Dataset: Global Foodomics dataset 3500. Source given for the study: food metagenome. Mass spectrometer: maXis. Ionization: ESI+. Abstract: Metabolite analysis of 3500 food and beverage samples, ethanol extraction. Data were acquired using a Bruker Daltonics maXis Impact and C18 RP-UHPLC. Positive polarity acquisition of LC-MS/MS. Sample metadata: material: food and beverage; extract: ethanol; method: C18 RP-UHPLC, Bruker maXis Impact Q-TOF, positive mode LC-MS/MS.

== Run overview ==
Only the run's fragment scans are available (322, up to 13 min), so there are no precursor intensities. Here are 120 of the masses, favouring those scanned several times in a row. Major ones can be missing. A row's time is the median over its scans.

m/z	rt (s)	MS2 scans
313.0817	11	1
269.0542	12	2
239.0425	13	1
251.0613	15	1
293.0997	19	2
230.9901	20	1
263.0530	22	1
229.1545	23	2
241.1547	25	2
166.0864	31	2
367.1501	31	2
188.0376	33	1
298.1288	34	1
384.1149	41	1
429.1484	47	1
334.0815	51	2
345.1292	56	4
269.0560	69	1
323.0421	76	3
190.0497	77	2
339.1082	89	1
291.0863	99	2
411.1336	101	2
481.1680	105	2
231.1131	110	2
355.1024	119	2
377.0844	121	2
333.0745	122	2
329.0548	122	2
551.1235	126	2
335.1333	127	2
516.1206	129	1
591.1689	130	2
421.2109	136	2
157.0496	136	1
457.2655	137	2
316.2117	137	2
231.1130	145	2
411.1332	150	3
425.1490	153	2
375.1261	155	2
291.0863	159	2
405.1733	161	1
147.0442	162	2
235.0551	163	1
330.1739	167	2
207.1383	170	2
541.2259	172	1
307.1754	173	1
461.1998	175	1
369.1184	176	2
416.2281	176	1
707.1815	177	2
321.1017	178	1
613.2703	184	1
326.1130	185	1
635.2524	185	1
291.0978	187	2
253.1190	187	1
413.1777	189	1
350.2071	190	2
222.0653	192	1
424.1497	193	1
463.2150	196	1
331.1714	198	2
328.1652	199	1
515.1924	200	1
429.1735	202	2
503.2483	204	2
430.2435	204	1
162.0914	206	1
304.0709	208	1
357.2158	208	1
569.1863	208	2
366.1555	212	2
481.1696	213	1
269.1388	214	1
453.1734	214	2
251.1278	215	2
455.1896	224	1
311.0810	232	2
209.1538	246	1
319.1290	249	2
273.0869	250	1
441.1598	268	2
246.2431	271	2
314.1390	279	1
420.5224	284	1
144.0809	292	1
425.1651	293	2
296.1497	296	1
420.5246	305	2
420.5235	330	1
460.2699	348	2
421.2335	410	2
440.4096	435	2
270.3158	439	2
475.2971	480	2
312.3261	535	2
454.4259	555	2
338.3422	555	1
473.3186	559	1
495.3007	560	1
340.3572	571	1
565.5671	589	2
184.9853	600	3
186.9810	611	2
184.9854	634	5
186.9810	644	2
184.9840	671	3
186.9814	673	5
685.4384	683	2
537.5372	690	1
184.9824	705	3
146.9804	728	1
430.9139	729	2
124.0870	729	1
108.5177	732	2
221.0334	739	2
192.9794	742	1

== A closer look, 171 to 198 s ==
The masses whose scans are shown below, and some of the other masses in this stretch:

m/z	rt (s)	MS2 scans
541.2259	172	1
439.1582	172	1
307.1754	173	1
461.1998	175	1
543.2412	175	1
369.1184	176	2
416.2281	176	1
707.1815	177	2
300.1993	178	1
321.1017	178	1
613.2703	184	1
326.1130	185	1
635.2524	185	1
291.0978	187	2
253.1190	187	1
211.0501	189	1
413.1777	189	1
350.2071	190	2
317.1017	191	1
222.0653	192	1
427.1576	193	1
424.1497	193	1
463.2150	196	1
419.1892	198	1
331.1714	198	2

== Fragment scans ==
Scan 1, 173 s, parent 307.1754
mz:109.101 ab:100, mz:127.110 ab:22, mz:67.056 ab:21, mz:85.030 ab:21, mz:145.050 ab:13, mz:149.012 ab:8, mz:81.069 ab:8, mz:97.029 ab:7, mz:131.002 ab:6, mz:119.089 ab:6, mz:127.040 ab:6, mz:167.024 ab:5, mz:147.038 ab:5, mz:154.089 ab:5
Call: Composition C14H27O7+; not identified further. This scan alone may not settle the call. Estimated probability 0.91.
Assigned peaks:
  m/z 81.069 C6H9+
  m/z 97.029 C5H5O2+
  m/z 109.101 C8H13+
  m/z 145.050 C6H9O4+

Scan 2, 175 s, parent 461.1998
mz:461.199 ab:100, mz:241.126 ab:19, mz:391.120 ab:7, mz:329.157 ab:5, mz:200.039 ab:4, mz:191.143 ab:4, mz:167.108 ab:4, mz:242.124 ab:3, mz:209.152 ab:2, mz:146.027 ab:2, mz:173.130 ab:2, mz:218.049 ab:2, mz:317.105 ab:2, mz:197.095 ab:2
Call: Composition C19H34NaO11+; not identified further. Another ion of the same compound would help confirm this.

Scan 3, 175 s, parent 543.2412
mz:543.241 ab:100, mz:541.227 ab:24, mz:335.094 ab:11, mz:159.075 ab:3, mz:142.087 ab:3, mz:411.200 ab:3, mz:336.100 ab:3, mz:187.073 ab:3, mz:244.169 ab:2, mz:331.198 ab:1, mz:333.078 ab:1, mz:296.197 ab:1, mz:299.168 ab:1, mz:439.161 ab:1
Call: Ion C24H40NaO12+, likely [M+Na]+ of C24H40O12; structure open.

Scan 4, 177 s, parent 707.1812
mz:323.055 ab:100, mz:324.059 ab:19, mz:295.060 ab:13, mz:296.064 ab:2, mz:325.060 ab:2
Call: Ion formula probably C32H35O18+. Estimated probability 0.80.
Assigned peaks:
  m/z 295.060 C17H11O5+
  m/z 323.055 C18H11O6+

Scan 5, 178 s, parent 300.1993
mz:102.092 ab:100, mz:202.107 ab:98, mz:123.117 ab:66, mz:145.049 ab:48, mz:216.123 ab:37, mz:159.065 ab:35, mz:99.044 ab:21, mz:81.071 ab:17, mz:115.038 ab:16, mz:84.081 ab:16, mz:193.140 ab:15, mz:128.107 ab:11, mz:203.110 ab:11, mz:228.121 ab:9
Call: Reads as magnesium adduct ion (MgC12H31NO4Na+). Estimated probability 0.56.

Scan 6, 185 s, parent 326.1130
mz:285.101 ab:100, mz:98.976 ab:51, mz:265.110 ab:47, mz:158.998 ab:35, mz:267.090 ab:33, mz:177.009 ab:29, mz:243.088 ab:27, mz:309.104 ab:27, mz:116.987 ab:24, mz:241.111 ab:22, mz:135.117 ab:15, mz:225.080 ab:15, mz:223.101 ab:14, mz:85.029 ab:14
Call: Small ions: 135.117 C10H15+, 85.029 C4H5O2+. No formula scored well. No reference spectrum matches.

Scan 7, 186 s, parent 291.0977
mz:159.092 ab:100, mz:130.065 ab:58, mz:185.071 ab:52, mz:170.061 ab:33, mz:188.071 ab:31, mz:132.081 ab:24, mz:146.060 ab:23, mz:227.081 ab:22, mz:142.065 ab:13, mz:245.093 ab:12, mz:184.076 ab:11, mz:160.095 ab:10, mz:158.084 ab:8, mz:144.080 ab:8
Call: [M+H]+ of C14H14N2O5; best candidate, uncertain: Malonyltryptophan, O=C(O)CC(=O)NC(Cc1c[nH]c2ccccc12)C(=O)O. Estimated probability 0.67. Likely class: Carboxylic acids and derivatives.
Ranked candidates for C14H14N2O5 [M+H]+:
  Malonyltryptophan, O=C(O)CC(=O)NC(Cc1c[nH]c2ccccc12)C(=O)O, p=67%
  other, p=33%
Assigned peaks:
  m/z 130.065 C9H8N+
  m/z 132.081 C9H10N+
  m/z 142.065 C10H8N+
  m/z 144.080 C10H10N+
  m/z 146.060 C9H8NO+
  m/z 159.092 C10H11N2+
  m/z 170.061 C11H8NO+
  m/z 184.076 C12H10NO+
  m/z 185.071 C11H9N2O+
  m/z 188.071 C11H10NO2+
  m/z 227.081 C13H11N2O2+
  m/z 245.093 C13H13N2O3+

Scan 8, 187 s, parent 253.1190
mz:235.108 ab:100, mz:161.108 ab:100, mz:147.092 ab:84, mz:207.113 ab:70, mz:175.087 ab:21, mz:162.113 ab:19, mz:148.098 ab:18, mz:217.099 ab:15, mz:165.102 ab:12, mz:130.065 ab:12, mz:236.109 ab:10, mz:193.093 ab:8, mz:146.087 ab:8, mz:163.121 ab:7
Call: [M+H]+ of C12H16N2O4; best candidate, uncertain: 3-ethyl-2,5-pyrazinedipropanoic acid, CCc1nc(CCC(=O)O)cnc1CCC(=O)O. Estimated probability 0.51. Likely class: Diazines.
Ranked candidates for C12H16N2O4 [M+H]+:
  3-ethyl-2,5-pyrazinedipropanoic acid, CCc1nc(CCC(=O)O)cnc1CCC(=O)O, p=51%
  Cc1nc(CCC(=O)O)c(C)nc1CCC(=O)O, p=7%
  other, p=42%
Assigned peaks:
  m/z 130.065 C9H8N+
  m/z 147.092 C9H11N2+
  m/z 161.108 C10H13N2+
  m/z 165.102 C9H13N2O+
  m/z 175.087 C10H11N2O+
  m/z 207.113 C11H15N2O2+
  m/z 235.108 C12H15N2O3+

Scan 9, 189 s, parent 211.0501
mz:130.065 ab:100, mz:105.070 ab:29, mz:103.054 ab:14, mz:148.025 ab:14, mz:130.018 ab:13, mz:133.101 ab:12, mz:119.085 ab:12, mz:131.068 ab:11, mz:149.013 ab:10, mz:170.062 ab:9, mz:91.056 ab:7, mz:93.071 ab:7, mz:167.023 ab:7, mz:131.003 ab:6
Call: Small ions: 105.070 C8H9+, 103.054 C8H7+. No formula scored well. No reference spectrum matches.

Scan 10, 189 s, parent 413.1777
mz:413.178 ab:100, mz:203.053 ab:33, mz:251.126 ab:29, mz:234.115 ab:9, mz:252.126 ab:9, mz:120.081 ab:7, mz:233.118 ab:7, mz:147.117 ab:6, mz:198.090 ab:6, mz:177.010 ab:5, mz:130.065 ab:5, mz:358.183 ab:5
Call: Losses from the precursor: C6H10O5 to 251.126. Small ions: 147.117 C11H15+, 130.065 C9H8N+, 120.081 C8H10N+. Tentative formulas, best first: C19H30ClN4O2S+, score 0.09. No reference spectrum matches.

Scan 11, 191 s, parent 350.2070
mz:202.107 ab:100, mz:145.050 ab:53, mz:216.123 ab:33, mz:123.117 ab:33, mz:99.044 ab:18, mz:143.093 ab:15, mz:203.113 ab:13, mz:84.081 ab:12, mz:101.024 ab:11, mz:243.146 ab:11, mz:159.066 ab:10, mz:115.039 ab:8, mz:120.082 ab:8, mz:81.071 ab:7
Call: Small ions: 123.117 C9H15+, 115.039 C5H7O3+, 101.024 C4H5O3+, 84.081 C5H10N+. Tentative formulas, best first: C18H28N3O4+, score 0.18. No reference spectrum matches.

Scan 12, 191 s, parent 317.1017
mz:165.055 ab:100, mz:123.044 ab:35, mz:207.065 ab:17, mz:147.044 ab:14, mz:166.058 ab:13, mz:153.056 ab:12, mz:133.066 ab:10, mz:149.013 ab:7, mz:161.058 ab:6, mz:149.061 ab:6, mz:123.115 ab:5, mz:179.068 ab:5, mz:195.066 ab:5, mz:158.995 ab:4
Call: Composition C17H17O6+; not identified further. This scan alone may not settle the call. Estimated probability 0.92.
Assigned peaks:
  m/z 123.044 C7H7O2+
  m/z 133.066 C9H9O+
  m/z 147.044 C9H7O2+
  m/z 165.055 C9H9O3+
  m/z 195.066 C10H11O4+
  m/z 207.065 C11H11O4+

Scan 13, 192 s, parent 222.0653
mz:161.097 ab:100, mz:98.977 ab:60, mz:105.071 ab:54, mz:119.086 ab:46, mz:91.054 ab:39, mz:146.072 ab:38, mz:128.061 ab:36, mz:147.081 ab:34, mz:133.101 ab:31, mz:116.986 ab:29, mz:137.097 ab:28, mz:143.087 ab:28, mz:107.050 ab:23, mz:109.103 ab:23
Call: Small ions: 91.054 C7H7+. No formula scored well. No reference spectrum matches.

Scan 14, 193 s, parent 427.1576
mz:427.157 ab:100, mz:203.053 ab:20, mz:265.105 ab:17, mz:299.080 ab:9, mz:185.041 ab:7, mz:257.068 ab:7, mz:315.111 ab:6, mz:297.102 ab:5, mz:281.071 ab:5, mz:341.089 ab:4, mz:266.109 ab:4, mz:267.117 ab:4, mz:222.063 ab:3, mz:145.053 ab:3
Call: Composition C18H28NaO10+; not identified further. This scan alone may not settle the call.

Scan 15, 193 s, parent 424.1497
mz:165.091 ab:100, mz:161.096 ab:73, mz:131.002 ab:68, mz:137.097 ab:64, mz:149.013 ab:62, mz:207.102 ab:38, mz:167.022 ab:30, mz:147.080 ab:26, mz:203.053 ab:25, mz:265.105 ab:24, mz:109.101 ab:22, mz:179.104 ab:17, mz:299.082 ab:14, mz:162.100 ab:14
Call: Small ions: 137.097 C9H13O+, 109.101 C8H13+. No formula scored well. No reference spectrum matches.

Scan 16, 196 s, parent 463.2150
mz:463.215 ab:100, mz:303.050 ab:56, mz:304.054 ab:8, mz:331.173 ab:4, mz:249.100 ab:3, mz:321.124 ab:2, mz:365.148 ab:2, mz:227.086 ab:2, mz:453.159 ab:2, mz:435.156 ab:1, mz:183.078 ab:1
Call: Composition C19H36NaO11+; not identified further. This scan alone may not settle the call.

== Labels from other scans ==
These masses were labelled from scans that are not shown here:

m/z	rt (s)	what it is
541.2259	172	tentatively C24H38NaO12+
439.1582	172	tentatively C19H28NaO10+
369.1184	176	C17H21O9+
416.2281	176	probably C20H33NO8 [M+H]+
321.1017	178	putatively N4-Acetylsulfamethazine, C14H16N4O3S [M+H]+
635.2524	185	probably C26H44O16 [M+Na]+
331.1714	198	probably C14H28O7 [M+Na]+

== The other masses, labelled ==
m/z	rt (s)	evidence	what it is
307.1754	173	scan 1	probably C14H27O7+
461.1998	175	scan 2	probably C19H34NaO11+
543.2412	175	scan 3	probably C24H40O12 [M+Na]+
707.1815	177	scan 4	tentatively C32H35O18+
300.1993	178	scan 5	probably a magnesium adduct ion
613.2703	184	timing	probably [M+H]+ of the molecule that gives 635.2524 (C26H44O16)
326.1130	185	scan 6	unlabelled
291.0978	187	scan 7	tentatively Malonyltryptophan, C14H14N2O5 [M+H]+
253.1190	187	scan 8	tentatively 3-ethyl-2,5-pyrazinedipropanoic acid, C12H16N2O4 [M+H]+
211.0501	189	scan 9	unlabelled
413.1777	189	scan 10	unlabelled
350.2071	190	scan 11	unlabelled
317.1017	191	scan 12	probably C17H17O6+
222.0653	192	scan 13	unlabelled
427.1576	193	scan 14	probably C18H28NaO10+
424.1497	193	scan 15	unlabelled
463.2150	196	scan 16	probably C19H36NaO11+
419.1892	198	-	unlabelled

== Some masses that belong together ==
- At 185 s, 2 masses probably come from one molecule, C26H44O16: 635.2524 [M+Na]+ and 613.2703 [M+H]+.